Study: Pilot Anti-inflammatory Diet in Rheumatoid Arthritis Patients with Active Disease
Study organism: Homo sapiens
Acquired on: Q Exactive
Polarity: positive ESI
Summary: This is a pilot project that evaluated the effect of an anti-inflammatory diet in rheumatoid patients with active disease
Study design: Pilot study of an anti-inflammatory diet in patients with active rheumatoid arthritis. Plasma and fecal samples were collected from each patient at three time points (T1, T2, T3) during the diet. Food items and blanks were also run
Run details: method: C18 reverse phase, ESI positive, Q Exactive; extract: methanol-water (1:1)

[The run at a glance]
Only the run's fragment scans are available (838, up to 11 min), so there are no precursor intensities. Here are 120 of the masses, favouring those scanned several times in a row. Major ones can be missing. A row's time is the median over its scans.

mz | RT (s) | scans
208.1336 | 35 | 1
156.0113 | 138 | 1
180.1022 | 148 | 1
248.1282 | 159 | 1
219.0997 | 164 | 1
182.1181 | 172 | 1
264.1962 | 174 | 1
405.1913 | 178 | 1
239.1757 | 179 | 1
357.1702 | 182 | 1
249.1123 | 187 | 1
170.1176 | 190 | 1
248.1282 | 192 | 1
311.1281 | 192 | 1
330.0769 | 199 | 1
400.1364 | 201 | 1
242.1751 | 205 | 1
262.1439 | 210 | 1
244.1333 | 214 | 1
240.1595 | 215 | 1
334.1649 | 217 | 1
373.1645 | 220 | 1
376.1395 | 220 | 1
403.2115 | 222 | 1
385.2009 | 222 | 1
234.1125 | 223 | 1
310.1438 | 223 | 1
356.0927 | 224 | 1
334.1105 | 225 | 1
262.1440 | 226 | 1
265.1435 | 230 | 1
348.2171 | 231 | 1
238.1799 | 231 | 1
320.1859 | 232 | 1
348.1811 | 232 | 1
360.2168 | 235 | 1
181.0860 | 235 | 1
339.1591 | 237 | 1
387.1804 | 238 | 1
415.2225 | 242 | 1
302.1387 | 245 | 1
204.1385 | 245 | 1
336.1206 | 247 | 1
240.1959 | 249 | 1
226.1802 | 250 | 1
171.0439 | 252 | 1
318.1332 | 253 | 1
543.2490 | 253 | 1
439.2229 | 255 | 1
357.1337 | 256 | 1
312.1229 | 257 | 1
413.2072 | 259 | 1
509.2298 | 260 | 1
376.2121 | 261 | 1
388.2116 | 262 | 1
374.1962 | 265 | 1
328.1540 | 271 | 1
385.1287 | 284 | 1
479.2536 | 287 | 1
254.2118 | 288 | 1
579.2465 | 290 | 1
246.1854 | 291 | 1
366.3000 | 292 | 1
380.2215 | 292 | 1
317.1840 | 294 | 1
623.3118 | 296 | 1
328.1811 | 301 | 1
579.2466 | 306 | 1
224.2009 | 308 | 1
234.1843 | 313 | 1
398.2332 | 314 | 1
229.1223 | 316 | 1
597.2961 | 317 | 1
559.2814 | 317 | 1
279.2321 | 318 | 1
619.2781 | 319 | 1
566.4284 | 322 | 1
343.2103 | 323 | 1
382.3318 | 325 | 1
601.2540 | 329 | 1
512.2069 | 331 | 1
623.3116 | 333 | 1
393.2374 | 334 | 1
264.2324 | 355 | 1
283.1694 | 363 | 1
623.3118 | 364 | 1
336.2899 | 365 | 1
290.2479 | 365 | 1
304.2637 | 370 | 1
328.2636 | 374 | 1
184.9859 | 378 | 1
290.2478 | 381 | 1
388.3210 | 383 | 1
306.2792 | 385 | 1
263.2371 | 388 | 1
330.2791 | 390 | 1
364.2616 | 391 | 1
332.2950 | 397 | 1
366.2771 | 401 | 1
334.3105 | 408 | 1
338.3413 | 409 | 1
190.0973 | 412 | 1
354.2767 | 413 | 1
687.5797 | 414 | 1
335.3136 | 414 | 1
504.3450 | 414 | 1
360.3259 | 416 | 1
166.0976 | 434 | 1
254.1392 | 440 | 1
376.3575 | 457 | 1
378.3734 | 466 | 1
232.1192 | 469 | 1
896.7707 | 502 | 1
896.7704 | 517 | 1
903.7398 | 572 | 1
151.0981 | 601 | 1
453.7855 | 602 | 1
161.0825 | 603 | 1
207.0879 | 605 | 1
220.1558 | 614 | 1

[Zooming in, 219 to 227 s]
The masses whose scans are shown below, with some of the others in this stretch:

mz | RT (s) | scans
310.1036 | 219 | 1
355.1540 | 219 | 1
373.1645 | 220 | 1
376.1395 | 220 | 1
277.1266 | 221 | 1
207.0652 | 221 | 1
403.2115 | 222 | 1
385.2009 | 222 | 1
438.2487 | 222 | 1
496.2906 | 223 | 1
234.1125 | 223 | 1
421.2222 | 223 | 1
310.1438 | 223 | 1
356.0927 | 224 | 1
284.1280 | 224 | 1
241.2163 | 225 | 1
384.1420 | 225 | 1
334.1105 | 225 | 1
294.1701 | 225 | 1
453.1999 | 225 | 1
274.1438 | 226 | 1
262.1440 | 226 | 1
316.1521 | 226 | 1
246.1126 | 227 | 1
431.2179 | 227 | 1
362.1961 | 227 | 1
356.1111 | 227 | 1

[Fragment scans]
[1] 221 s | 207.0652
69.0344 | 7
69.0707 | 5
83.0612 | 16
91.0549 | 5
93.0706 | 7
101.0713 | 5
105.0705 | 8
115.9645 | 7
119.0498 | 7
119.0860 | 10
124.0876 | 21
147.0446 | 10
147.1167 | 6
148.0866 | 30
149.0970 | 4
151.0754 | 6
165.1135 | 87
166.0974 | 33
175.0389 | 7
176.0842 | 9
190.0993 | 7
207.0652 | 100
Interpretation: Tentative composition C11H11O4+. Much of the strong signal is not assigned to this ion.

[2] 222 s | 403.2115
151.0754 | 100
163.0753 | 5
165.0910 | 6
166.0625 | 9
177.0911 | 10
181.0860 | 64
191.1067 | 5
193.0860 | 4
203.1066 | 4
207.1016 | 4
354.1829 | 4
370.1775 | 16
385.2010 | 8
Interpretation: Ion formula C23H31O6+; adduct and structure open. Estimated probability 1.00.
Peak assignments:
  m/z 151.0754 C9H11O2+
  m/z 163.0753 C10H11O2+
  m/z 165.0910 C10H13O2+
  m/z 177.0911 C11H13O2+
  m/z 181.0860 C10H13O3+
  m/z 191.1067 C12H15O2+
  m/z 203.1066 C13H15O2+
  m/z 370.1775 C22H26O5+•
  m/z 385.2010 C23H29O5+ (loss of H2O)

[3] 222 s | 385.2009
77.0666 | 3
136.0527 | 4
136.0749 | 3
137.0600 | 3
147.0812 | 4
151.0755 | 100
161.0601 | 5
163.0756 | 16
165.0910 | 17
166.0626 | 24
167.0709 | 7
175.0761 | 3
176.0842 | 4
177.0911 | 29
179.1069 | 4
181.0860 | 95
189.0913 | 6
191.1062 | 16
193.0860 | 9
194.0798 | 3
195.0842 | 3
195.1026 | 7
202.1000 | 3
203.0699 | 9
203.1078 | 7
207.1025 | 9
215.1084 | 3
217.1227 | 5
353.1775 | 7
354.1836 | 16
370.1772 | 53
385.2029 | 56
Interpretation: Tentative composition C23H29O5+. Estimated probability 0.87.
Peak assignments:
  m/z 151.0755 C9H11O2+
  m/z 161.0601 C10H9O2+
  m/z 163.0756 C10H11O2+
  m/z 165.0910 C10H13O2+
  m/z 166.0626 C9H10O3+•
  m/z 167.0709 C9H11O3+
  m/z 177.0911 C11H13O2+
  m/z 181.0860 C10H13O3+
  m/z 189.0913 C12H13O2+
  m/z 191.1062 C12H15O2+
  m/z 193.0860 C11H13O3+
  m/z 195.1026 C11H15O3+
  m/z 203.0699 C12H11O3+
  m/z 203.1078 C13H15O2+
  m/z 207.1025 C12H15O3+
  m/z 217.1227 C14H17O2+
  m/z 354.1836 C22H26O4+•
  m/z 370.1772 C22H26O5+•
  m/z 385.2029 C23H29O5+ (precursor)

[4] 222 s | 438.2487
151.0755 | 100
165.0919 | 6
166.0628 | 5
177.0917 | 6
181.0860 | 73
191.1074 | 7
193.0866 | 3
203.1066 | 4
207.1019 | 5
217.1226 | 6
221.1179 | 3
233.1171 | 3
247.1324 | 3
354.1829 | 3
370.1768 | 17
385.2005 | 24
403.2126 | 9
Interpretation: [M+NH4]+ of C23H32O7; best candidate, uncertain: COc1ccc(CC(CO)C(CO)Cc2cc(OC)c(OC)c(OC)c2)cc1OC. Estimated probability 0.67.
Peak assignments:
  m/z 151.0755 C9H11O2+
  m/z 165.0919 C10H13O2+
  m/z 177.0917 C11H13O2+
  m/z 181.0860 C10H13O3+
  m/z 191.1074 C12H15O2+
  m/z 207.1019 C12H15O3+
  m/z 217.1226 C14H17O2+
  m/z 385.2005 C23H29O5+ (loss of 2 H2O + NH3)
  m/z 403.2126 C23H31O6+ (loss of H2O + NH3)
Structure candidates for C23H32O7 [M+NH4]+, most likely first:
  COc1ccc(CC(CO)C(CO)Cc2cc(OC)c(OC)c(OC)c2)cc1OC, p=0.67
  not listed, p=0.33

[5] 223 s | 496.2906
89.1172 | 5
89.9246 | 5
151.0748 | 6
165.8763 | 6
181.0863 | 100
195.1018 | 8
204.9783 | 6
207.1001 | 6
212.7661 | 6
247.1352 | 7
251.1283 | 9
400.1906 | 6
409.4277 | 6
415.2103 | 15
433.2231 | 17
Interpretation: Tentative composition C26H42NO8+. Estimated probability 0.75.
Peak assignments:
  m/z 151.0748 C9H11O2+
  m/z 181.0863 C10H13O3+
  m/z 195.1018 C11H15O3+
  m/z 251.1283 C14H19O4+
  m/z 433.2231 C24H33O7+

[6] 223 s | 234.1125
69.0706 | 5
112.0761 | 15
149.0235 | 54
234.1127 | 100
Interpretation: Likely 1-BCP, O=C(c1ccc2c(c1)OCO2)N1CCCCC1 (C13H15NO3, [M+H]+). Estimated probability 0.72.
Peak assignments:
  m/z 69.0706 C5H9+
  m/z 112.0761 C6H10NO+ (piece *C(=O)N1CCCCC1)
  m/z 149.0235 C8H5O3+ (piece *C(=O)c1ccc2c(c1)OCO2)
  m/z 234.1127 C13H16NO3+ (precursor)
Structure candidates for C13H15NO3 [M+H]+, most likely first:
  1-BCP, O=C(c1ccc2c(c1)OCO2)N1CCCCC1, p=0.72
  1,3-benzodioxol-5-yl-(3-methylpyrrolidin-1-yl)methanone, CC1CCN(C(=O)c2ccc3c(c2)OCO3)C1, p=0.12
  1,3-benzodioxol-5-yl-(2-methylpyrrolidin-1-yl)methanone, CC1CCCN1C(=O)c1ccc2c(c1)OCO2, p=0.07
  not listed, p=0.09

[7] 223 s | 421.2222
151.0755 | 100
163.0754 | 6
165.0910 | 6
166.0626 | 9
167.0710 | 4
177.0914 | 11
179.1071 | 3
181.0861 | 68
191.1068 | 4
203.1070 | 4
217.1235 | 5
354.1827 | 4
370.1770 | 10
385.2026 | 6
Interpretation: Elutes with scan 4, and the two masses fit one molecule, C23H32O7, as [M+NH4]+ there and [M+H]+ here. That would make the ion C23H33O7+.
Peak assignments:
  m/z 151.0755 C9H11O2+
  m/z 163.0754 C10H11O2+
  m/z 165.0910 C10H13O2+
  m/z 177.0914 C11H13O2+
  m/z 181.0861 C10H13O3+
  m/z 203.1070 C13H15O2+
  m/z 217.1235 C14H17O2+
  m/z 370.1770 C22H26O5+•
  m/z 385.2026 C23H29O5+ (loss of 2 H2O)
Structure candidates for C23H32O7 [M+H]+, most likely first:
  COc1ccc(CC(CO)C(CO)Cc2cc(OC)c(OC)c(OC)c2)cc1OC, p=0.48
  not listed, p=0.52

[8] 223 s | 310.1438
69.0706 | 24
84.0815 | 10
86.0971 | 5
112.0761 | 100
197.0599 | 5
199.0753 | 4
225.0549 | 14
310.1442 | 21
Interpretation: Ion formula C19H20NO3+; adduct and structure open. Estimated probability 0.99.
Peak assignments:
  m/z 69.0706 C5H9+
  m/z 84.0815 C5H10N+
  m/z 86.0971 C5H12N+
  m/z 112.0761 C6H10NO+
  m/z 197.0599 C13H9O2+
  m/z 199.0753 C13H11O2+
  m/z 225.0549 C14H9O3+ (loss of C5H11N)
  m/z 310.1442 C19H20NO3+ (precursor)

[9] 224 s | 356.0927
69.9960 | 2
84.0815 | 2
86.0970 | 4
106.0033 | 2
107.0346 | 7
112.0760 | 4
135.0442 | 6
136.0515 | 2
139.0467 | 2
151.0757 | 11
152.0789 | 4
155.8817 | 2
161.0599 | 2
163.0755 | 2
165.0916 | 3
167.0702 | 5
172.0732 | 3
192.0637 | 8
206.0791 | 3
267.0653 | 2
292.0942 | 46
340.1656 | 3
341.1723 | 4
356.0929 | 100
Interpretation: Formula candidates: C17H19NNaO4S+ 0.12. Fragments with one fitting formula: 165.0916 C10H13O2+, 112.0760 C6H10NO+, 86.0970 C5H12N+.

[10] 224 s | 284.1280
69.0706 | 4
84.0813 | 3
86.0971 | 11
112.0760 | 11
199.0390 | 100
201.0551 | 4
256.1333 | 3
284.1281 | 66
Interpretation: Ion formula C17H18NO3+; adduct and structure open. Estimated probability 0.98. Class: Benzodioxoles.
Peak assignments:
  m/z 86.0971 C5H12N+
  m/z 112.0760 C6H10NO+
  m/z 199.0390 C12H7O3+ (loss of C5H11N)
  m/z 201.0551 C12H9O3+ (loss of C5H9N)
  m/z 284.1281 C17H18NO3+ (precursor)

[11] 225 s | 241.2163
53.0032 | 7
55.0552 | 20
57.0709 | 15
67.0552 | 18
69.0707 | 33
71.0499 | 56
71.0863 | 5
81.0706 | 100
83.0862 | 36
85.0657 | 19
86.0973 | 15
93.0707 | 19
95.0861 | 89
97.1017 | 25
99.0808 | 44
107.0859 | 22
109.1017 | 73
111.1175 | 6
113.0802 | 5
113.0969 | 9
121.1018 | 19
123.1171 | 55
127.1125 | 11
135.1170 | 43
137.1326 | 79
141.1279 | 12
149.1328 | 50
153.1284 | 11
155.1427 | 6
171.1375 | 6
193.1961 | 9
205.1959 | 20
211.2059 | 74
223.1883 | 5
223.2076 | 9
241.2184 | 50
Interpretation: Neutral losses: CH2O to 211.2059, 2 H2O to 205.1959. Fragments with one fitting formula: 141.1279 C9H17O+, 137.1326 C10H17+, 127.1125 C8H15O+, 123.1171 C9H15+, 111.1175 C8H15+, 109.1017 C8H13+, 99.0808 C6H11O+, 97.1017 C7H13+, 95.0861 C7H11+, 83.0862 C6H11+, 81.0706 C6H9+.

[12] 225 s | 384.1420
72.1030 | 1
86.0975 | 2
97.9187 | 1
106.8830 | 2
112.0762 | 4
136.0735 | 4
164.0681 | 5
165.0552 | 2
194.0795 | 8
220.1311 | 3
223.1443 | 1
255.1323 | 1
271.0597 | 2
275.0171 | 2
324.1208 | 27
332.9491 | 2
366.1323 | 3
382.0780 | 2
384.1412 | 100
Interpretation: Tentative composition C19H23NNaO6+. Estimated probability 0.55.
Peak assignments:
  m/z 86.0975 C5H12N+
  m/z 112.0762 C6H10NO+
  m/z 136.0735 C6H11NNaO+
  m/z 164.0681 C7H11NNaO2+
  m/z 165.0552 C9H9O3+
  m/z 194.0795 C8H13NNaO3+
  m/z 220.1311 C11H19NNaO2+
  m/z 271.0597 C15H11O5+
  m/z 324.1208 C17H19NNaO4+ (loss of C2H4O2)
  m/z 366.1323 C19H21NNaO5+ (loss of H2O)
  m/z 384.1412 C19H23NNaO6+ (precursor)

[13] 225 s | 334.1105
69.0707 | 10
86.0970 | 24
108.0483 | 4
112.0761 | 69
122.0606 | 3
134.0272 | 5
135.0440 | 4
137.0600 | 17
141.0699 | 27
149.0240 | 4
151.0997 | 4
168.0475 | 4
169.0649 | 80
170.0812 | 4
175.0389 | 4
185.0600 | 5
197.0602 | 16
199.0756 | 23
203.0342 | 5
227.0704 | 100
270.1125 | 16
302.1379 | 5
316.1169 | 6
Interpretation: Formula candidates: C17H20NO4S+ 0.75. If right, neutral C17H19NO4S, [M+H]+. Assuming C17H20NO4S+: fragment formulas: 270.1125 C16H16NO3+, 227.0704 C14H11O3+, 203.0342 C11H7O4+, 199.0756 C13H11O2+, 197.0602 C13H9O2+, 185.0600 C12H9O2+, 169.0649 C12H9O+, 168.0475 C8H10NOS+, 141.0699 C11H9+, 137.0600 C8H9O2+, 135.0440 C8H7O2+, 134.0272 C4H8NO2S+, 112.0761 C6H10NO+, 86.0970 C5H12N+, 69.0707 C5H9+.

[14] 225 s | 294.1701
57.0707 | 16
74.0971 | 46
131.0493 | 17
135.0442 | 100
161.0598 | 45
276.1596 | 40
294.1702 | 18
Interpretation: Ion formula C16H24NO4+; adduct and structure open. Estimated probability 0.99. Class: Benzodioxoles.
Peak assignments:
  m/z 57.0707 C4H9+
  m/z 74.0971 C4H12N+
  m/z 131.0493 C9H7O+
  m/z 135.0442 C8H7O2+
  m/z 161.0598 C10H9O2+
  m/z 276.1596 C16H22NO3+ (loss of H2O)
  m/z 294.1702 C16H24NO4+ (precursor)

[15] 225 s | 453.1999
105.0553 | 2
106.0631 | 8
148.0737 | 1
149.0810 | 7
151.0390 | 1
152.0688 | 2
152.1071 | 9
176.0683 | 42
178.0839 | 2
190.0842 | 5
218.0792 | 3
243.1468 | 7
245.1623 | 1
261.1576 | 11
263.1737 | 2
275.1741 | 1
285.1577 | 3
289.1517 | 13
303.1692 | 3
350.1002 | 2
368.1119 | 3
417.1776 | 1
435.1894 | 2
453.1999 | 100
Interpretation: Tentative composition C23H30N2NaO6+. This ion alone may not settle the call. Estimated probability 0.73.
Peak assignments:
  m/z 105.0553 C4H9O3+
  m/z 106.0631 C5H9NNa+
  m/z 149.0810 C6H13O4+
  m/z 152.0688 C6H11NNaO2+
  m/z 152.1071 C9H14NO+
  m/z 176.0683 C8H11NNaO2+
  m/z 190.0842 C9H13NNaO2+
  m/z 218.0792 C10H13NNaO3+
  m/z 243.1468 C13H20N2NaO+
  m/z 261.1576 C13H22N2NaO2+
  m/z 263.1737 C13H24N2NaO2+
  m/z 285.1577 C15H22N2NaO2+
  m/z 303.1692 C15H24N2NaO3+
  m/z 368.1119 C18H19NNaO6+ (loss of C5H11N)
  m/z 435.1894 C23H28N2NaO5+ (loss of H2O)
  m/z 453.1999 C23H30N2NaO6+ (precursor)

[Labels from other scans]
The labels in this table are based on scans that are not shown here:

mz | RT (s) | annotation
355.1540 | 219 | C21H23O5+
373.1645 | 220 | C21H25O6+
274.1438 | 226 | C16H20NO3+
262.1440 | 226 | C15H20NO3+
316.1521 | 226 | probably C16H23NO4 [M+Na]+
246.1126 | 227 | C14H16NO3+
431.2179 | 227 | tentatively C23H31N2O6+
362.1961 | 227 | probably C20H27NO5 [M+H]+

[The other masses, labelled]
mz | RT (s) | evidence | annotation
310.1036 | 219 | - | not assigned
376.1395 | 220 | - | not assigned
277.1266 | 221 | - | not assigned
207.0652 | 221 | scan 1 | tentatively C11H11O4+ (the spectrum may be mixed)
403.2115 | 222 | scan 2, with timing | probably [M+H-H2O]+ of the molecule that gives 438.2487 (C23H32O7)
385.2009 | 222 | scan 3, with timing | probably [M+H-2H2O]+ of the molecule that gives 438.2487 (C23H32O7)
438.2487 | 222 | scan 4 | tentatively COc1ccc(CC(CO)C(CO)Cc2cc(OC)c(OC)c(OC)c2)cc1OC, C23H32O7 [M+NH4]+
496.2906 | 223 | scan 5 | tentatively C26H42NO8+
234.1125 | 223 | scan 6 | likely 1-BCP, C13H15NO3 [M+H]+
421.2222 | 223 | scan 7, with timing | probably [M+H]+ of the molecule that gives 438.2487 (C23H32O7)
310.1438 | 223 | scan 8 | C19H20NO3+
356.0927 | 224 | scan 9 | not assigned
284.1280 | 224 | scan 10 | C17H18NO3+
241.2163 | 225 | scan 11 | not assigned
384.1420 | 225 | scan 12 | tentatively C19H23NNaO6+
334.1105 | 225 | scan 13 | not assigned
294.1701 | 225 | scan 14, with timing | probably [M+H]+ of the molecule that gives 316.1521 (C16H23NO4)
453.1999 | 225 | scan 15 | tentatively C23H30N2NaO6+
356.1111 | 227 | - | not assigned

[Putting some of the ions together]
- At 222 s, 4 masses probably come from one molecule, tentatively COc1ccc(CC(CO)C(CO)Cc2cc(OC)c(OC)c(OC)c2)cc1OC (C23H32O7): 438.2487 [M+NH4]+, 421.2222 [M+H]+, 403.2115 [M+H-H2O]+ and 385.2009 [M+H-2H2O]+.
- At 226 s, 2 masses probably come from one molecule, C16H23NO4: 316.1521 [M+Na]+ and 294.1701 [M+H]+.